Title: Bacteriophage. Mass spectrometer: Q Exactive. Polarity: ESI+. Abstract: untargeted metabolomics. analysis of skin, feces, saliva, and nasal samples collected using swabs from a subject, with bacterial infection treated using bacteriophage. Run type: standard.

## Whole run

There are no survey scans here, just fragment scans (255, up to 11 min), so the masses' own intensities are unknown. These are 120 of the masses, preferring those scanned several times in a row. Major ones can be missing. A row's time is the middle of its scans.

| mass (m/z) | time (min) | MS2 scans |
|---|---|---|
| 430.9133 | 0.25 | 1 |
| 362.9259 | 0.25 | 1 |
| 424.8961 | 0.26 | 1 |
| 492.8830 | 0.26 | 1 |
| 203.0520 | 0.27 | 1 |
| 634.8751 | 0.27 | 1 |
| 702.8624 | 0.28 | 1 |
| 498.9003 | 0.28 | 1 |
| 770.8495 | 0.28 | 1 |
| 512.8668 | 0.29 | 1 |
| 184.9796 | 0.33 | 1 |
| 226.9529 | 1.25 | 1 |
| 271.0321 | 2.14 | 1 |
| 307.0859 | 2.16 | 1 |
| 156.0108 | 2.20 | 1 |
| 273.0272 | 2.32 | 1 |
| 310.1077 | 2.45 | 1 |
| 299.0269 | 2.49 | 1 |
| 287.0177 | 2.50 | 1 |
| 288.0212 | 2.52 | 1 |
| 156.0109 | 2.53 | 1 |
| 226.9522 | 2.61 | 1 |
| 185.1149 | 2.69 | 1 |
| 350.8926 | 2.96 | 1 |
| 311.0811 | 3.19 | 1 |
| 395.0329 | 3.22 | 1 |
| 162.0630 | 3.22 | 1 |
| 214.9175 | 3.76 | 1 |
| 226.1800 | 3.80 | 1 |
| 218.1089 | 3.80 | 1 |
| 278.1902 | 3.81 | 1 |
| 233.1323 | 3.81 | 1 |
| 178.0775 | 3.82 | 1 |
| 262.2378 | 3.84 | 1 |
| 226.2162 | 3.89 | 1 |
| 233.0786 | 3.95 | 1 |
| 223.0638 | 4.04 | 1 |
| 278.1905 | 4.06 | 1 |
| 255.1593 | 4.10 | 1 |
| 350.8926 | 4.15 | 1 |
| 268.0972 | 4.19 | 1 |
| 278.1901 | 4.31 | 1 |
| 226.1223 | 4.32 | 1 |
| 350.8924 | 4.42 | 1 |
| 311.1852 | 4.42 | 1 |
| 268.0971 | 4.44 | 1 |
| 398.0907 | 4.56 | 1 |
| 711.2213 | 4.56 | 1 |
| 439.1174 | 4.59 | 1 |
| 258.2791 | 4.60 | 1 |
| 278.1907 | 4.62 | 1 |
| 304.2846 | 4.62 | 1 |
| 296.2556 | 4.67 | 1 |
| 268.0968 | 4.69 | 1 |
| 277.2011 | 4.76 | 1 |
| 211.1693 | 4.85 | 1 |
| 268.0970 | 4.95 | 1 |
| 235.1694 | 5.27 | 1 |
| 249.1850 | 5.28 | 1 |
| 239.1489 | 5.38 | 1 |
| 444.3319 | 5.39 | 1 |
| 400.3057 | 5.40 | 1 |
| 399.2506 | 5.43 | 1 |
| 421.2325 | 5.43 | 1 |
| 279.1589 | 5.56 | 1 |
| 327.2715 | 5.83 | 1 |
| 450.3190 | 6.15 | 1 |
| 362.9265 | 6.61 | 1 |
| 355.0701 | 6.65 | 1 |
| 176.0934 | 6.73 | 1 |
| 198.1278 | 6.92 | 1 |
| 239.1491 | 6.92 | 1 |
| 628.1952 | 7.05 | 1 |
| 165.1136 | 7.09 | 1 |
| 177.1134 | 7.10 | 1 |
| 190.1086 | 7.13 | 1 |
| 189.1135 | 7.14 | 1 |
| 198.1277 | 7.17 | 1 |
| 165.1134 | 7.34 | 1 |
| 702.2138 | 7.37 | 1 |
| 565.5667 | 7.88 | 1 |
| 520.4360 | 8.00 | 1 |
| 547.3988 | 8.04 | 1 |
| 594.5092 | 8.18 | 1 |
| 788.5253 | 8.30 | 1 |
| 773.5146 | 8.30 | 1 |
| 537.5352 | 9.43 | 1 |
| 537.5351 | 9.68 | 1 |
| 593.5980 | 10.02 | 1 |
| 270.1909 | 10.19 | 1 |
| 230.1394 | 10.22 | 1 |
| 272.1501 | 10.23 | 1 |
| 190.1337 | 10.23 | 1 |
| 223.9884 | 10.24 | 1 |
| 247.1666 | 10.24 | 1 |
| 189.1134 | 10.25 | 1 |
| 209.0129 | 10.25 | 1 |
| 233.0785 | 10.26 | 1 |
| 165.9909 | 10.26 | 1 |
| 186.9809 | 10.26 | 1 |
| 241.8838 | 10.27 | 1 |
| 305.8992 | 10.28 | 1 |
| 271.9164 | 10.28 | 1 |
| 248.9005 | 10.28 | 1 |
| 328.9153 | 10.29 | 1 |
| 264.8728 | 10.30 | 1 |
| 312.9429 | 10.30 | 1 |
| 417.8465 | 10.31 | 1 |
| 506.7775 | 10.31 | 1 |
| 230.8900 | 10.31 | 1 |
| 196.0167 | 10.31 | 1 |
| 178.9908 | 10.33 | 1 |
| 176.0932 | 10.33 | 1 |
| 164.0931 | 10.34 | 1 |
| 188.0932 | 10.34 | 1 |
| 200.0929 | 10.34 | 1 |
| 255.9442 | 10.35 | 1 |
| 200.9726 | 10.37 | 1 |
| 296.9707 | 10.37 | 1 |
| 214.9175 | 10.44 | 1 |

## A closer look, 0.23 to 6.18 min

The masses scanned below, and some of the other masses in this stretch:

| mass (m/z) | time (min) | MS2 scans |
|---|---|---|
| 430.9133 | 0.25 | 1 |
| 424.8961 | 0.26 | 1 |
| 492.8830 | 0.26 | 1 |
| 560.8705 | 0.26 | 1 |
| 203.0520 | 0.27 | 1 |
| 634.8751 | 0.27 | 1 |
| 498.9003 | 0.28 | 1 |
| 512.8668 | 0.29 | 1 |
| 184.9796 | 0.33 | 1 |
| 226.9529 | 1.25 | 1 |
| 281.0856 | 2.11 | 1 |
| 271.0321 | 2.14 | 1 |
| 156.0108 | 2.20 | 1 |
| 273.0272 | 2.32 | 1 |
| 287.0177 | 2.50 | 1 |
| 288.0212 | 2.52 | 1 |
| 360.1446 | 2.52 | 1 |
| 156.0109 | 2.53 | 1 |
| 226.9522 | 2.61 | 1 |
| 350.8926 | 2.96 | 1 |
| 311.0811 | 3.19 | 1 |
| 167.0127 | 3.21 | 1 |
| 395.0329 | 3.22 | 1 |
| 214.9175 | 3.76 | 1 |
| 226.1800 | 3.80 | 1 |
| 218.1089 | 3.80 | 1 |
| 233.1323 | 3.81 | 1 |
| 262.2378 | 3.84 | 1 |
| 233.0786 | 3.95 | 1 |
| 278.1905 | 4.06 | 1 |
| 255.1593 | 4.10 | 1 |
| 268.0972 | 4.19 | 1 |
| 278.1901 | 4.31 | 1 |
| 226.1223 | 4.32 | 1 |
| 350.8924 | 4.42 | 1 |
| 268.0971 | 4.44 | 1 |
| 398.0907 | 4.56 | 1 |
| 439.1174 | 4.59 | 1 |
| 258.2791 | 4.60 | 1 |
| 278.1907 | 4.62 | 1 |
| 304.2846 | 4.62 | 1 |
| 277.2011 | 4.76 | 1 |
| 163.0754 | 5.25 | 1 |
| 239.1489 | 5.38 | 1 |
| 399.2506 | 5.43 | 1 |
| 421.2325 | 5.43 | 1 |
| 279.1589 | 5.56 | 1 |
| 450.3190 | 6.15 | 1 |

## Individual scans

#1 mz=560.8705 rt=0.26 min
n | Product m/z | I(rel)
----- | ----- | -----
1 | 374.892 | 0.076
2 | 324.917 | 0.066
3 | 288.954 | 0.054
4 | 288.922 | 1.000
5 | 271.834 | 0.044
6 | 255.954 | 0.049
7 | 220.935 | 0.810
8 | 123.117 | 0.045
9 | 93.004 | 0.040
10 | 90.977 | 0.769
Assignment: Reads as inorganic or metal-containing ion. (p = 0.80)

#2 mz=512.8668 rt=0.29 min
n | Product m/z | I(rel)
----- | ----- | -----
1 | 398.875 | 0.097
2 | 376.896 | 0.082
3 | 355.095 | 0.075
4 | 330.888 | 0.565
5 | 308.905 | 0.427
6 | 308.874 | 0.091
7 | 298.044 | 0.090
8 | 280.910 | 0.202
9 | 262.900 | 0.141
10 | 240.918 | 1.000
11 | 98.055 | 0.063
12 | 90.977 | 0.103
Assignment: Reads as inorganic or metal-containing ion. (p = 0.65)

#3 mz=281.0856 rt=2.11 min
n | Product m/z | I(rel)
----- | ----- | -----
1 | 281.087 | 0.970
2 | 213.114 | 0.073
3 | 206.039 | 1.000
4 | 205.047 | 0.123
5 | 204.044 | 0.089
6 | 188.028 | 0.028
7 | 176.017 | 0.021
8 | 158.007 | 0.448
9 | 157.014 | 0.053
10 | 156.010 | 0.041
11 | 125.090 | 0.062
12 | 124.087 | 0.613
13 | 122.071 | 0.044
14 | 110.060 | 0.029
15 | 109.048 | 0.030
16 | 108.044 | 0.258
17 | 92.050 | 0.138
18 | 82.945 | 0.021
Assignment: No confident match or formula.

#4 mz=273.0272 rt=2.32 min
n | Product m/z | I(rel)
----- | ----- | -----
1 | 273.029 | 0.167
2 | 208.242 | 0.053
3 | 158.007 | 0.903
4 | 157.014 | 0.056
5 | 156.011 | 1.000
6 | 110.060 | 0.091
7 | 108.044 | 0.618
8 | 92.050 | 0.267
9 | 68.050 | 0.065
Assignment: Not annotated.

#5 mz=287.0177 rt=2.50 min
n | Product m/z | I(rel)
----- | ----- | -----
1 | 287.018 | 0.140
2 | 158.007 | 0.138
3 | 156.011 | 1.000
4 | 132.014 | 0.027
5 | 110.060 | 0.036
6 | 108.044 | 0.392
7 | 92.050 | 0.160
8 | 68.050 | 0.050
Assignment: Unknown.

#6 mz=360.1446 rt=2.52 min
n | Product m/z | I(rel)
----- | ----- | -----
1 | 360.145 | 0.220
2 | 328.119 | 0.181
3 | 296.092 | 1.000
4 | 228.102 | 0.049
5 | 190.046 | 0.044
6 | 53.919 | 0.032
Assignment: Ion C19H22NO6+, likely [M+H]+ of C19H21NO6; structure open. (p = 0.87).
Structure candidates for C19H21NO6 [M+H]+, most likely first: COCCCN1C(=O)C(=Cc2ccc3c(c2)OCO3)C(C(=O)OC)=C1C (40%); COC(=O)C1=C(C)NC(C)=C(C(=O)OC)C1c1ccc(C(=O)OC)cc1 (28%); not listed (32%)
Peak formulas, by exact mass: 228.102 C14H14NO2+; 296.092 C17H14NO4+; 328.119 C18H18NO5+; 360.145 precursor

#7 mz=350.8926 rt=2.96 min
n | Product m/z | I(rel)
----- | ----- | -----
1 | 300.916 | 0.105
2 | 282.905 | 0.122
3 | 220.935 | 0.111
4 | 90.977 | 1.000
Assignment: Reads as inorganic or metal-containing ion. (p = 0.80)

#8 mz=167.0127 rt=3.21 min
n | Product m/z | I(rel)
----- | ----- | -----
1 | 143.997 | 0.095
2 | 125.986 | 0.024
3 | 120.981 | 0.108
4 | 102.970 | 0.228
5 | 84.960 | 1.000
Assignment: Reads as inorganic or metal-containing ion. (p = 0.80)

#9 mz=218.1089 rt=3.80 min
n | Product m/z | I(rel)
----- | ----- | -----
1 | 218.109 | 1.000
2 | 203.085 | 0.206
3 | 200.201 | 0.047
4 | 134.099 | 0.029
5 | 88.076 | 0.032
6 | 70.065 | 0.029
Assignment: Tentative formulas, best first: C12H13FN3+, score 0.29.

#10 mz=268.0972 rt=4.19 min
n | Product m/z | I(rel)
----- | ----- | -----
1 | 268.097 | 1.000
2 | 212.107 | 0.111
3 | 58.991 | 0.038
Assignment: Composition C16H14NO3+; not identified further. This scan alone may not settle the call. (p = 0.90).
Peak formulas, by exact mass: 212.107 C14H14NO+; 268.097 precursor

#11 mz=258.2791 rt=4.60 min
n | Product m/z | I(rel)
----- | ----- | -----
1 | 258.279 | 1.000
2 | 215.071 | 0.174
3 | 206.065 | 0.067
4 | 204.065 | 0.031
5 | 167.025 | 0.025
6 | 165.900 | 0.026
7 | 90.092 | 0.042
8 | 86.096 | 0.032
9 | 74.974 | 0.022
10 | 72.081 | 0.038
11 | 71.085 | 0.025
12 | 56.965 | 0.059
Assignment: Tentative composition C16H36NO+.

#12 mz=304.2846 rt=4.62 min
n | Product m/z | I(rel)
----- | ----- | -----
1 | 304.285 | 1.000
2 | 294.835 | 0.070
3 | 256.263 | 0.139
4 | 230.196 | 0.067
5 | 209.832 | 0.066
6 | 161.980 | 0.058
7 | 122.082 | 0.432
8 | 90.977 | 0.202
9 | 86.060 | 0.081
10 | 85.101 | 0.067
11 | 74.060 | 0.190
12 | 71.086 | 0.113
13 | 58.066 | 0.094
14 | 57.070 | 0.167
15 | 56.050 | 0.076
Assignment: Ion C17H38NO3+, likely [M+H]+ of C17H37NO3; structure open. (p = 0.77).
Structure candidates for C17H37NO3 [M+H]+, most likely first: N,N-bis(2-hydroxyethyl)tridecan-1-amine oxide, CCCCCCCCCCCCC[N+]([O-])(CCO)CCO (51%); CCCCCCCCCCCC(C)[N+]([O-])(CCO)CCO (in silico) (3%); not listed (46%)
Peak formulas, by exact mass: 56.050 C3H6N+; 57.070 C4H9+; 58.066 C3H8N+; 71.086 C5H11+; 74.060 C3H8NO+; 85.101 C6H13+; 86.060 C4H8NO+; 122.082 C4H12NO3+; 256.263 C16H34NO+; 304.285 precursor

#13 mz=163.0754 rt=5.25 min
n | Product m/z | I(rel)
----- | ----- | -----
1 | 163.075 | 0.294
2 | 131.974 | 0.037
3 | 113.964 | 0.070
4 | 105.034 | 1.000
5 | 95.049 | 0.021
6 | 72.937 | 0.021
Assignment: Ion C10H11O2+, likely [M+H]+ of C10H10O2; structure open. (p = 0.90).
Peak formulas, by exact mass: 105.034 C7H5O+; 163.075 precursor

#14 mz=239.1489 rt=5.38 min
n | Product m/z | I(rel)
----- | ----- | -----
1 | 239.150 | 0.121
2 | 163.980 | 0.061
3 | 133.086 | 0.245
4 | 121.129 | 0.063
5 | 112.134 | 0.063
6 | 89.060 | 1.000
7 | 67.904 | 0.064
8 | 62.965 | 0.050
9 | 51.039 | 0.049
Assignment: Likely pentaethylene glycol, OCCOCCOCCOCCOCCO (C10H22O6, [M+H]+). (p = 0.71).
Structure candidates for C10H22O6 [M+H]+, most likely first: pentaethylene glycol, OCCOCCOCCOCCOCCO (71%); not listed (29%)
Peak formulas, by exact mass: 89.060 C4H9O2+ (*CCOCCO); 133.086 C6H13O3+ (*CCOCCOCCO); 239.150 precursor

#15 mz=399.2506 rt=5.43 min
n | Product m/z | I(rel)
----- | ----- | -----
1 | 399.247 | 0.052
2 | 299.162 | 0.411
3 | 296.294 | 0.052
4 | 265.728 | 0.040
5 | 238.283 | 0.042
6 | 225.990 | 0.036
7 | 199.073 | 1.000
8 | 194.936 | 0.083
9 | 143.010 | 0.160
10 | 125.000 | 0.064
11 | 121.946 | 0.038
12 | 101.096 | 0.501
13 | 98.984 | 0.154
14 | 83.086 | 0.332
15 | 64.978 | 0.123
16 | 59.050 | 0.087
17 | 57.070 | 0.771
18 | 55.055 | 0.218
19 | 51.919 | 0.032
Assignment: Composition C18H40O7P+; not identified further. (p = 1.00). Class: Organic phosphoric acids and derivatives.
Peak formulas, by exact mass: 55.055 C4H7+; 57.070 C4H9+; 59.050 C3H7O+; 83.086 C6H11+; 98.984 H4O4P+; 101.096 C6H13O+; 125.000 C2H6O4P+; 143.010 C2H8O5P+; 199.073 C6H16O5P+; 299.162 C12H28O6P+; 399.247 precursor

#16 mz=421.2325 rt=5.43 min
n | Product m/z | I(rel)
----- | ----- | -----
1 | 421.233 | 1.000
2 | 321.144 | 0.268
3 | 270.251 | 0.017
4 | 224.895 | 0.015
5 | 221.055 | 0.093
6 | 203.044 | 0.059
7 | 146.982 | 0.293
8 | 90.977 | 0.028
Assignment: Ion C18H39NaO7P+, likely [M+Na]+ of C18H39O7P; structure open. (p = 1.00). Class: Organic phosphoric acids and derivatives.
Structure candidates for C18H39O7P [M+Na]+, most likely first: Tri(butoxyethyl)phosphate, CCCCOCCOP(=O)(OCCOCCCC)OCCOCCCC (17%); not listed (83%)
Peak formulas, by exact mass: 146.982 C2H5NaO4P+; 203.044 C6H13NaO4P+; 221.055 C6H15NaO5P+; 321.144 C12H27NaO6P+; 421.233 precursor

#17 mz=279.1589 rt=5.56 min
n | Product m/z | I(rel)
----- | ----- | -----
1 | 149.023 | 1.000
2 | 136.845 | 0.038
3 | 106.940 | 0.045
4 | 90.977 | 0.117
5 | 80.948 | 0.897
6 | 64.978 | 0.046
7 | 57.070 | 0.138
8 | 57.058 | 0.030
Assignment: Tentatively Dibutyl phthalate, CCCCOC(=O)c1ccccc1C(=O)OCCCC or a related isomer (C16H22O4, [M+H]+). (p = 0.63). Class: Benzene and substituted derivatives. This scan alone may not settle the call.
Peak formulas, by exact mass: 57.070 C4H9+; 149.023 C8H5O3+

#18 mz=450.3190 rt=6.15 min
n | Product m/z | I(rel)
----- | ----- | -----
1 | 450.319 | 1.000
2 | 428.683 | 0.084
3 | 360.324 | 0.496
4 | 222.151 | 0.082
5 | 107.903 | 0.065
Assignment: Tentative composition C24H45NNaO5+. (p = 0.64).
Peak formulas, by exact mass: 360.324 C22H43NNaO+; 450.319 precursor

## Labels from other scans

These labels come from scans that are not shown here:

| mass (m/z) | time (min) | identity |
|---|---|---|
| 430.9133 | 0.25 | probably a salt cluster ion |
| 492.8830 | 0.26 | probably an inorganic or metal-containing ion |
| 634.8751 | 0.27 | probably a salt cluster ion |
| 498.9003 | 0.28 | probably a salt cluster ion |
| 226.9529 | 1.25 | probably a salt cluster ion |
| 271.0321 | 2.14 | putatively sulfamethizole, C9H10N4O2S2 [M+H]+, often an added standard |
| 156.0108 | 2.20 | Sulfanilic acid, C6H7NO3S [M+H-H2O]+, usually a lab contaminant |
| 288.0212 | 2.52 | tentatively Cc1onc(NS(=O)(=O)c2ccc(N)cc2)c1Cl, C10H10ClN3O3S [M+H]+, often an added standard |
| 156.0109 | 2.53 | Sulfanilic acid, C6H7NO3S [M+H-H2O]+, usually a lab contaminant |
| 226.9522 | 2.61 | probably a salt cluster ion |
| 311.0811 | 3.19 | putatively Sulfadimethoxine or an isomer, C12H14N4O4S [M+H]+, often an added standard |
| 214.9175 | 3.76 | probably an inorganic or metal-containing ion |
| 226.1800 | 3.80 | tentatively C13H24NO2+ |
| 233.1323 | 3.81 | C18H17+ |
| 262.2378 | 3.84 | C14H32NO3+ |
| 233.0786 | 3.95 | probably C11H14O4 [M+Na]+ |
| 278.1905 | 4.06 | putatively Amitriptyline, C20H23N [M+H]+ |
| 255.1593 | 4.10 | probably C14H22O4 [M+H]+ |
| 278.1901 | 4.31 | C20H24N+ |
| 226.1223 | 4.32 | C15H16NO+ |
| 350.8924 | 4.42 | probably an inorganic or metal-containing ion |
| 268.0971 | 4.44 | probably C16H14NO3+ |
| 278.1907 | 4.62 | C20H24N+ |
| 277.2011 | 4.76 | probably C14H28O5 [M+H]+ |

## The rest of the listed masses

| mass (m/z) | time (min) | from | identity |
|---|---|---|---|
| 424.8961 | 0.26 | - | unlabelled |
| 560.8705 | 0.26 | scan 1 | probably an inorganic or metal-containing ion |
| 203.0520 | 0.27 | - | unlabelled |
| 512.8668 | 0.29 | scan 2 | probably an inorganic or metal-containing ion |
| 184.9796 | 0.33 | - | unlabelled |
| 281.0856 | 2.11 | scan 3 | unlabelled |
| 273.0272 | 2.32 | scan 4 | unlabelled |
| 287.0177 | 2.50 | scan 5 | unlabelled |
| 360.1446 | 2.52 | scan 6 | probably C19H21NO6 [M+H]+ |
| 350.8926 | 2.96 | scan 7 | probably an inorganic or metal-containing ion |
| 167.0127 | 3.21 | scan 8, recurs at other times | probably an inorganic or metal-containing ion (perhaps background, or a peak's tail) |
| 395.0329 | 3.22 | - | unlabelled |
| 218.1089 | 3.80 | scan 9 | unlabelled |
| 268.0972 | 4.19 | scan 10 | probably C16H14NO3+ |
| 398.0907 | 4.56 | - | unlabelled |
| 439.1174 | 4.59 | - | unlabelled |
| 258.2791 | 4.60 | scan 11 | tentatively C16H36NO+ |
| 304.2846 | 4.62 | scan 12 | probably C17H37NO3 [M+H]+ |
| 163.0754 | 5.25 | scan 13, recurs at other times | probably C10H10O2 [M+H]+ (perhaps background, or a peak's tail) |
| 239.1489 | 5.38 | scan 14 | likely pentaethylene glycol, C10H22O6 [M+H]+, usually a lab contaminant |
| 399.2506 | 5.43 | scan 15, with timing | probably [M+H]+ of the molecule that gives 421.2325 (C18H39O7P) |
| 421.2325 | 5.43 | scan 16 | probably C18H39O7P [M+Na]+ |
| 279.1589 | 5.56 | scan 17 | tentatively Dibutyl phthalate or an isomer, C16H22O4 [M+H]+, usually a lab contaminant |
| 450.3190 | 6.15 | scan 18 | tentatively C24H45NNaO5+ |

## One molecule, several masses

- At 5.43 min, 2 masses probably come from one molecule, C18H39O7P: 421.2325 [M+Na]+ and 399.2506 [M+H]+.